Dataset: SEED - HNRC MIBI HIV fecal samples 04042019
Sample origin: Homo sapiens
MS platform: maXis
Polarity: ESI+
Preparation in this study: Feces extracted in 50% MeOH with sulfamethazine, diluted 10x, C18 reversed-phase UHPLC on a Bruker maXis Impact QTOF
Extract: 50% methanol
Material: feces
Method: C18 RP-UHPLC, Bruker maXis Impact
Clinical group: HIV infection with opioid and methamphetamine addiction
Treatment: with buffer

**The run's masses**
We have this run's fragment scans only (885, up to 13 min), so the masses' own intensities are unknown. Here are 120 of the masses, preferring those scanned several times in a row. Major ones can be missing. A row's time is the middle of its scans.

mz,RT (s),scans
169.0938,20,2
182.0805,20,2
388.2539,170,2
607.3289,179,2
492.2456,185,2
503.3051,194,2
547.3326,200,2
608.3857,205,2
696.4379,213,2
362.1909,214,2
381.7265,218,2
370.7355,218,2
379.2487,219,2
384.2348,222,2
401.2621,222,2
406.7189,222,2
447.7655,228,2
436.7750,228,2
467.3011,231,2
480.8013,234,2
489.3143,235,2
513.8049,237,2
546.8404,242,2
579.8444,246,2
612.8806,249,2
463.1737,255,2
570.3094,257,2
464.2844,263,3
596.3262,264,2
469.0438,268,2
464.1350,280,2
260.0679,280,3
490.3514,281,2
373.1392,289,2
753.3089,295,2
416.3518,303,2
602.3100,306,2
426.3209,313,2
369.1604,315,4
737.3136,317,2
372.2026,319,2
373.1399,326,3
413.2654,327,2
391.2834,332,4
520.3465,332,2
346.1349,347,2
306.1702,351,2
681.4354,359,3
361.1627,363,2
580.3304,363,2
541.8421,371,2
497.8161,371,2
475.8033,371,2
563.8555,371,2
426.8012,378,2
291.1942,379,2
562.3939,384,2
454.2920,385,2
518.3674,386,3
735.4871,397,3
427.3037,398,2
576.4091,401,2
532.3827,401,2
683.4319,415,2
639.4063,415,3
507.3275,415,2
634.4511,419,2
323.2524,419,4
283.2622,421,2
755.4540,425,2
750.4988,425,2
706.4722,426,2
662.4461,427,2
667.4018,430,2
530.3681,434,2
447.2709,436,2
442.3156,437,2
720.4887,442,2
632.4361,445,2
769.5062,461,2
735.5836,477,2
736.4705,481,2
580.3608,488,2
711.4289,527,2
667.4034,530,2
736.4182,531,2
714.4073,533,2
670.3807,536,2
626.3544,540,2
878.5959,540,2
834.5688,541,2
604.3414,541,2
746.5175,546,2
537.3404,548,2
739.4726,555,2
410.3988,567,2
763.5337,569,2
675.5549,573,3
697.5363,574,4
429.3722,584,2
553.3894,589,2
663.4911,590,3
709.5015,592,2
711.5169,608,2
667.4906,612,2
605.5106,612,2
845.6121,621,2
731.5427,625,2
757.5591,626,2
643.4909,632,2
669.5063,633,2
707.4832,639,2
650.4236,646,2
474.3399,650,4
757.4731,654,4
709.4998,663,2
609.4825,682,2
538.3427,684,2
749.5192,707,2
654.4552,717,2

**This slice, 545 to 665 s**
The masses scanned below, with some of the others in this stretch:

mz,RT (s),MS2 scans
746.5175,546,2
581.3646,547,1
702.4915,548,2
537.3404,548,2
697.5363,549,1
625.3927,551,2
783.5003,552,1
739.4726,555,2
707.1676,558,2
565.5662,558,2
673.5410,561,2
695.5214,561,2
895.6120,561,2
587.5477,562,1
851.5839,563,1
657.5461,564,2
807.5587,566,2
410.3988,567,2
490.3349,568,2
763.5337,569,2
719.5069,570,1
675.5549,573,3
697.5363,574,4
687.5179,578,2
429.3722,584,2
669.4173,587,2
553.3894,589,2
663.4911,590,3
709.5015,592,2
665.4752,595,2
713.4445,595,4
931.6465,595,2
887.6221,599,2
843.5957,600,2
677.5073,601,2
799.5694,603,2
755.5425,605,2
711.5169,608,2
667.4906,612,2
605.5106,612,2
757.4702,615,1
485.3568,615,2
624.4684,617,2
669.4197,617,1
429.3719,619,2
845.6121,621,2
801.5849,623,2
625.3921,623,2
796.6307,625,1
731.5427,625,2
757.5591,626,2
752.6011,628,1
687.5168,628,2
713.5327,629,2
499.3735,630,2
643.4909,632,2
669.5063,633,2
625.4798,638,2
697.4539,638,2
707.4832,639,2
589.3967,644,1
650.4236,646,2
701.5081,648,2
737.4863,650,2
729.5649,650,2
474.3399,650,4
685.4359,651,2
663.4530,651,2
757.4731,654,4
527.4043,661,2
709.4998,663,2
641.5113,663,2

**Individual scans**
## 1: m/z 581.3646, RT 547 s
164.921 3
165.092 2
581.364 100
Tentative composition C40H45N4+. This scan alone may not settle the call.

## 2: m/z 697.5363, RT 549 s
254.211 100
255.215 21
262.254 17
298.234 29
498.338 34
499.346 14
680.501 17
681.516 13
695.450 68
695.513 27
No formula scored well. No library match.

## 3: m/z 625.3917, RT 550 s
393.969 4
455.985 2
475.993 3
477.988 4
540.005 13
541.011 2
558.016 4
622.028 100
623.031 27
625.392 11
Tentative composition C32H58NaO10+. Another ion of the same compound would help confirm this. Some main peaks are unassigned, so the spectrum may be mixed.

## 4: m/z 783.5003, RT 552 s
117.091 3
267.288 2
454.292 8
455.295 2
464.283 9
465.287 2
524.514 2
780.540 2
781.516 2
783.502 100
Tentative composition C44H72NaO10+. This scan alone may not settle the call.

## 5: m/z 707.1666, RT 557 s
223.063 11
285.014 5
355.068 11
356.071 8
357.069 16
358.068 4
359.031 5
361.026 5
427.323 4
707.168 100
Reads as siloxane background ion. This scan alone may not settle the call. Confidence 0.93.

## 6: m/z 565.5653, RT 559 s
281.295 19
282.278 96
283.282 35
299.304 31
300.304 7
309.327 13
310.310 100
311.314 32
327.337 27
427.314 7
[M+H]+ of C36H72N2O2; probably N-[2-(hexadecanoylamino)ethyl]octadecanamide, CCCCCCCCCCCCCCCCCC(=O)NCCNC(=O)CCCCCCCCCCCCCCC or a near isomer. Confidence 0.73. Class: Fatty Acyls.
Annotated peaks: 281.295 C18H37N2+; 282.278 C18H36NO+; 299.304 C18H39N2O+; 309.327 C20H41N2+; 310.310 C20H40NO+; 327.337 C20H43N2O+

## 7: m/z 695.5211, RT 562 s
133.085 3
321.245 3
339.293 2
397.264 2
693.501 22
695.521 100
Tentative composition C42H72NaO6+. This scan alone may not settle the call.

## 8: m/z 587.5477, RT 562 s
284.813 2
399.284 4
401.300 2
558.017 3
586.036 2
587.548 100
Elutes with scan 6, and the two masses fit one molecule, C36H72N2O2, as [M+H]+ there and [M+Na]+ here. The ion is then C36H72N2NaO2+.

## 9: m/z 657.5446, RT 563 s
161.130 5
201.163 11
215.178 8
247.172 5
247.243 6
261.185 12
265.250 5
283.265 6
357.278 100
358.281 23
Ion C42H73O5+, likely [M+H]+ of C42H72O5; structure open. Confidence 0.82. Class: Steroids and steroid derivatives.
Annotated peaks: 201.163 C15H21+; 215.178 C16H23+; 261.185 C17H25O2+; 265.250 C18H33O+; 357.278 C24H37O2+

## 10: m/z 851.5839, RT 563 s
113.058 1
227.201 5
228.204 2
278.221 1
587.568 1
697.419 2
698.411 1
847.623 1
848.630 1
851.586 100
Composition C46H84NaO12+; not identified further. Another ion of the same compound would help confirm this.

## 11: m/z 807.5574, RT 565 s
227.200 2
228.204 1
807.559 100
[M+Na]+ of C44H80O11; a weak lead is CCCCCCCCCCCC(=O)OCCOCCOCCOCCOCCOCCOCCOCCOCCOc1ccc(CCCCCCCC)cc1 or something close to it. Another ion of the same compound would help confirm this. Confidence 0.69.
Annotated peaks: 227.200 C14H27O2+; 807.559 precursor

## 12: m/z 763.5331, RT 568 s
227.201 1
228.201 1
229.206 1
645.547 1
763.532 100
Composition C42H76NaO10+; not identified further. Another ion of the same compound would help confirm this.

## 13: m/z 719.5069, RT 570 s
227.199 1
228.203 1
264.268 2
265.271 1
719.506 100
Composition C40H72NaO9+; not identified further. Another ion of the same compound would help confirm this.

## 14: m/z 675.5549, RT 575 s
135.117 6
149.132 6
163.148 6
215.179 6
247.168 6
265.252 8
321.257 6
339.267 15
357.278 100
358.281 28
Ion C42H75O6+, likely [M+H]+ of C42H74O6; structure open. Confidence 0.88. Class: Steroids and steroid derivatives.
Annotated peaks: 135.117 C10H15+; 149.132 C11H17+; 163.148 C12H19+; 215.179 C16H23+; 247.168 C16H23O2+; 265.252 C18H33O+; 321.257 C24H33+; 339.267 C24H35O+; 357.278 C24H37O2+
Chance of each structure for C42H74O6 [M+H]+: CCCCCCC(O)CCCCCCCCCCC(=O)OC1CCC2(C)C(CCC3C2CC(O)C2(C)C(C(C)CCC(=O)O)CCC32)C1 (in silico): 0.08; CCCCCCC(O)CCCCCCCCCCC(=O)OC1CCC2(C)C(C1)CC(O)C1C2CCC2(C)C(C(C)CCC(=O)O)CCC12 (in silico): 0.06; not listed: 0.86

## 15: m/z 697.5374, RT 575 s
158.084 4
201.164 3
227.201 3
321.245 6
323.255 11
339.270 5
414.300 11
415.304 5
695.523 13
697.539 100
Appears at about the same time as scan 14, and together they fit one molecule, C42H74O6, as [M+H]+ there and [M+Na]+ here. So this ion is probably C42H74NaO6+.

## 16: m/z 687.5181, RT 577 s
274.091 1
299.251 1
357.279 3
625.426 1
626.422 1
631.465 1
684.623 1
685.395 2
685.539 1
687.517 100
Tentative composition C42H71O7+.

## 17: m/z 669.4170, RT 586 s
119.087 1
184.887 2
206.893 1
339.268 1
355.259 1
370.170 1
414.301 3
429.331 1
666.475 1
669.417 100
Tentative composition C34H62NaO11+. Another ion of the same compound would help confirm this.

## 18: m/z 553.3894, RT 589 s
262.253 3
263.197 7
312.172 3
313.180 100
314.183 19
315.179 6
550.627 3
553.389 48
Ion C30H58NaO5S+, likely [M+Na]+ of C30H58O5S; structure open. Confidence 0.71.
Annotated peaks: 263.197 C15H28NaO2+; 313.180 C15H30NaO3S+; 553.389 precursor
Chance of each structure for C30H58O5S [M+Na]+: Didodecyl 3,3'-sulphinylbispropionate, CCCCCCCCCCCCOC(=O)CC[S+]([O-])CCC(=O)OCCCCCCCCCCCC: 0.37; not listed: 0.63

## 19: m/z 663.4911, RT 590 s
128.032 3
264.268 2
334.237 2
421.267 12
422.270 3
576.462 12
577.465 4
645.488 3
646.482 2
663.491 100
[M+Na]+ of C36H68N2O7; a weak lead is Topostin D (D640), CCCCCCCCCCCCCC(CC(=O)NCC(=O)NC(CO)C(=O)O)OC(=O)CCCCCCCCCCCC(C)C or something close to it. Confidence 0.52. Class: Carboxylic acids and derivatives.
Annotated peaks: 128.032 C3H7NNaO3+; 264.268 C18H34N+; 334.237 C20H32NO3+; 421.267 C21H38N2NaO5+; 576.462 C35H62NO5+; 663.491 precursor

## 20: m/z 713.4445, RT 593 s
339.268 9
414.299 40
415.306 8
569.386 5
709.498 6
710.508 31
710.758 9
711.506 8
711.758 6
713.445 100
Tentative composition C36H66NaO12+. Another ion of the same compound would help confirm this.

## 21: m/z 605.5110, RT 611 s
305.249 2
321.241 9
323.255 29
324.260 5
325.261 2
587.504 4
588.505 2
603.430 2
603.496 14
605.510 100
Ion C36H70NaO5+, likely [M+Na]+ of C36H70O5; structure open. Another ion of the same compound would help confirm this. Confidence 0.84.
Annotated peaks: 321.241 C20H33O3+; 323.255 C18H36NaO3+; 605.510 precursor

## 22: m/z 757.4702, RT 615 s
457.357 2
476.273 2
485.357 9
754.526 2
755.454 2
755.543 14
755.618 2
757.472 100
Tentative composition C38H70NaO13+. Another ion of the same compound would help confirm this.

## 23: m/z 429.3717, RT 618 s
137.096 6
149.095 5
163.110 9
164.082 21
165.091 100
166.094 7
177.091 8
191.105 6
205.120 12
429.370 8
Tentative formulas, best first: C29H49O2+, score 0.82. Top candidate: [M+H]+ of C29H48O2. Assuming C29H49O2+: fragments: 191.105 C12H15O2+, 177.091 C11H13O2+, 165.091 C10H13O2+, 149.095 C10H13O+, 137.096 C9H13O+. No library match.

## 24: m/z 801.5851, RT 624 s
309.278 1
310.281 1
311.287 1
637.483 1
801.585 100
Tentative composition C46H82NaO9+. Another ion of the same compound would help confirm this.

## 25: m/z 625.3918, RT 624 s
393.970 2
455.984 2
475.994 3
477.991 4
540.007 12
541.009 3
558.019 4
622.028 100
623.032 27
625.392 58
Composition C32H58NaO10+; not identified further. Another ion of the same compound would help confirm this. Some main peaks are unassigned, so the spectrum may be mixed.

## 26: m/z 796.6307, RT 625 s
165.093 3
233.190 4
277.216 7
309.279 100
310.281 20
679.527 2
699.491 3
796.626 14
Ion C46H86NO9+, likely [M+NH4]+ of C46H82O9; structure open. Confidence 0.78.
Annotated peaks: 277.216 C18H29O2+; 309.279 C20H37O2+; 796.626 precursor
Chance of each structure for C46H82O9 [M+NH4]+: CCCCCCCCC=CCCCCCCCC(=O)OCCOCCOCCOCCOCCOCCOCCOc1ccc(CCCCCCCC)cc1 (in silico): 0.22; not listed: 0.78

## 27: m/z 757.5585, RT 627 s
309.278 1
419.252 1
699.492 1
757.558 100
Composition C44H78NaO8+; not identified further. Another ion of the same compound would help confirm this.

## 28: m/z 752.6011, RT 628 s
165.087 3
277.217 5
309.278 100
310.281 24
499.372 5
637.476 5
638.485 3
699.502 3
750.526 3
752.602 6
Ion C44H82NO8+, likely [M+NH4]+ of C44H78O8; structure open. Confidence 0.89. Class: Benzene and substituted derivatives.
Annotated peaks: 277.217 C18H29O2+; 309.278 C20H37O2+; 752.602 precursor
Chance of each structure for C44H78O8 [M+NH4]+: CCCCCCCCC=CCCCCCCCC(=O)OCCOCCOCCOCCOCCOCCOc1ccc(CCCCCCCC)cc1 (in silico): 0.20; not listed: 0.80

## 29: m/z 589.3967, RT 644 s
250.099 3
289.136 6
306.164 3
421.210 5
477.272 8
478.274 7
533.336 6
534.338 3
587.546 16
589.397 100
Ion C33H57N4OS2+, likely [M+H]+ of C33H56N4OS2; structure open.

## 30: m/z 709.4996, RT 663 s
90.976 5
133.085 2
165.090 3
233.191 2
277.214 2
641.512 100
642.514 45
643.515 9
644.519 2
Tentative composition C42H70NaO7+. Another ion of the same compound would help confirm this. Confidence 0.77.

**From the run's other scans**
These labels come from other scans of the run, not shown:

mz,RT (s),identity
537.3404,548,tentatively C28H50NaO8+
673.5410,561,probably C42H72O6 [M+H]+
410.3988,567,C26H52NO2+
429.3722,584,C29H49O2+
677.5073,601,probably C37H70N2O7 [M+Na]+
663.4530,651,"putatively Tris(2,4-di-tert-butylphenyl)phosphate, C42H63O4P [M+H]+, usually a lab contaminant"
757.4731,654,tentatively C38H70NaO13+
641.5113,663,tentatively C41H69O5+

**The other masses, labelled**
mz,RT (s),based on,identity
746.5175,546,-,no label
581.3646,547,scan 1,tentatively C40H45N4+
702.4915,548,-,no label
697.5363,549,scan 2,no label
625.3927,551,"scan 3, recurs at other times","tentatively C32H58NaO10+ (the spectrum may be mixed) (perhaps background, or a peak's tail)"
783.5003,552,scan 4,tentatively C44H72NaO10+
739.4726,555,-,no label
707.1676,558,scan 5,probably a siloxane background ion
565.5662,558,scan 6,"likely N-[2-(hexadecanoylamino)ethyl]octadecanamide or an isomer, C36H72N2O2 [M+H]+, usually a lab contaminant"
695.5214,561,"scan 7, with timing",probably [M+Na]+ of the molecule that gives 673.5410 (C42H72O6)
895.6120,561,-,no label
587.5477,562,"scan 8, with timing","probably [M+Na]+ of the molecule that gives 565.5662 (likely N-[2-(hexadecanoylamino)ethyl]octadecanamide or an isomer), usually a lab contaminant"
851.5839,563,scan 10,probably C46H84NaO12+
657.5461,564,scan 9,probably C42H72O5 [M+H]+
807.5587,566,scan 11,"tentatively CCCCCCCCCCCC(=O)OCCOCCOCCOCCOCCOCCOCCOCCOCCOc1ccc(CCCCCCCC)cc1 or an isomer, C44H80O11 [M+Na]+, usually a lab contaminant"
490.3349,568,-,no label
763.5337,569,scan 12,probably C42H76NaO10+
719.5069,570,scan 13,probably C40H72NaO9+
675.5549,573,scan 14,probably C42H74O6 [M+H]+
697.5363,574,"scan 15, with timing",probably [M+Na]+ of the molecule that gives 675.5549 (C42H74O6)
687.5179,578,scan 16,tentatively C42H71O7+
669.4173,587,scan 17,tentatively C34H62NaO11+
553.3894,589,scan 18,probably C30H58O5S [M+Na]+
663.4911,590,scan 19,"tentatively Topostin D (D640) or an isomer, C36H68N2O7 [M+Na]+"
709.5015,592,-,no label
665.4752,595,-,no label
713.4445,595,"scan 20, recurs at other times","tentatively C36H66NaO12+ (perhaps background, or a peak's tail)"
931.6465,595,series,"likely a PEG-type polymer or detergent, one of a series 44.026 Da apart in neutral mass"
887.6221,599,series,"likely a PEG-type polymer or detergent, one of a series 44.026 Da apart in neutral mass"
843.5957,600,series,"likely a PEG-type polymer or detergent, one of a series 44.026 Da apart in neutral mass"
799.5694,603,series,"likely a PEG-type polymer or detergent, one of a series 44.026 Da apart in neutral mass"
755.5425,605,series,"likely a PEG-type polymer or detergent, one of a series 44.026 Da apart in neutral mass"
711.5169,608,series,"likely a PEG-type polymer or detergent, one of a series 44.026 Da apart in neutral mass"
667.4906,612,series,"likely a PEG-type polymer or detergent, one of a series 44.026 Da apart in neutral mass"
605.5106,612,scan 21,probably C36H70O5 [M+Na]+
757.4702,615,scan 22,tentatively C38H70NaO13+
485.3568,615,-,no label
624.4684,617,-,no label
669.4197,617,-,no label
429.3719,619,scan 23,no label
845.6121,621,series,"likely a PEG-type polymer or detergent, one of a series 44.026 Da apart in neutral mass"
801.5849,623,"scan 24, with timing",probably [M+Na]+ of the molecule that gives 796.6307 (C46H82O9)
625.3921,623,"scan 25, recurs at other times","probably C32H58NaO10+ (the spectrum may be mixed) (perhaps background, or a peak's tail)"
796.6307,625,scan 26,probably C46H82O9 [M+NH4]+
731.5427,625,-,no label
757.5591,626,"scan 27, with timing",probably [M+Na]+ of the molecule that gives 752.6011 (C44H78O8)
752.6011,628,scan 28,probably C44H78O8 [M+NH4]+
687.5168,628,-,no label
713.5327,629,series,"likely a PEG-type polymer or detergent, one of a series 44.026 Da apart in neutral mass"
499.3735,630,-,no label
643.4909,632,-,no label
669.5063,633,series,"likely a PEG-type polymer or detergent, one of a series 44.026 Da apart in neutral mass"
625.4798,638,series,"likely a PEG-type polymer or detergent, one of a series 44.026 Da apart in neutral mass"
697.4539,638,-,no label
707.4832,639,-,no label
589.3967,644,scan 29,probably C33H56N4OS2 [M+H]+
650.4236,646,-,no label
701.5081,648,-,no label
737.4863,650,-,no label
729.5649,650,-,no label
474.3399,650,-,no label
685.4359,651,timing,"probably [M+Na]+ of the molecule that gives 663.4530 (putatively Tris(2,4-di-tert-butylphenyl)phosphate), usually a lab contaminant"
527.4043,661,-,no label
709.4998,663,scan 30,tentatively C42H70NaO7+

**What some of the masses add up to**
- At 558 s, 2 masses probably come from one molecule, likely N-[2-(hexadecanoylamino)ethyl]octadecanamide or an isomer (C36H72N2O2), usually a lab contaminant: 565.5662 [M+H]+ and 587.5477 [M+Na]+.
- At 561 s, 2 masses probably come from one molecule, C42H72O6: 673.5410 [M+H]+ and 695.5214 [M+Na]+.
- At 573 s, 2 masses probably come from one molecule, C42H74O6: 675.5549 [M+H]+ and 697.5363 [M+Na]+.
- At 625 s, 2 masses probably come from one molecule, C46H82O9: 796.6307 [M+NH4]+ and 801.5849 [M+Na]+.
- At 628 s, 2 masses probably come from one molecule, C44H78O8: 752.6011 [M+NH4]+ and 757.5591 [M+Na]+.
- At 651 s, 2 masses probably come from one molecule, putatively Tris(2,4-di-tert-butylphenyl)phosphate (C42H63O4P), usually a lab contaminant: 663.4530 [M+H]+ and 685.4359 [M+Na]+.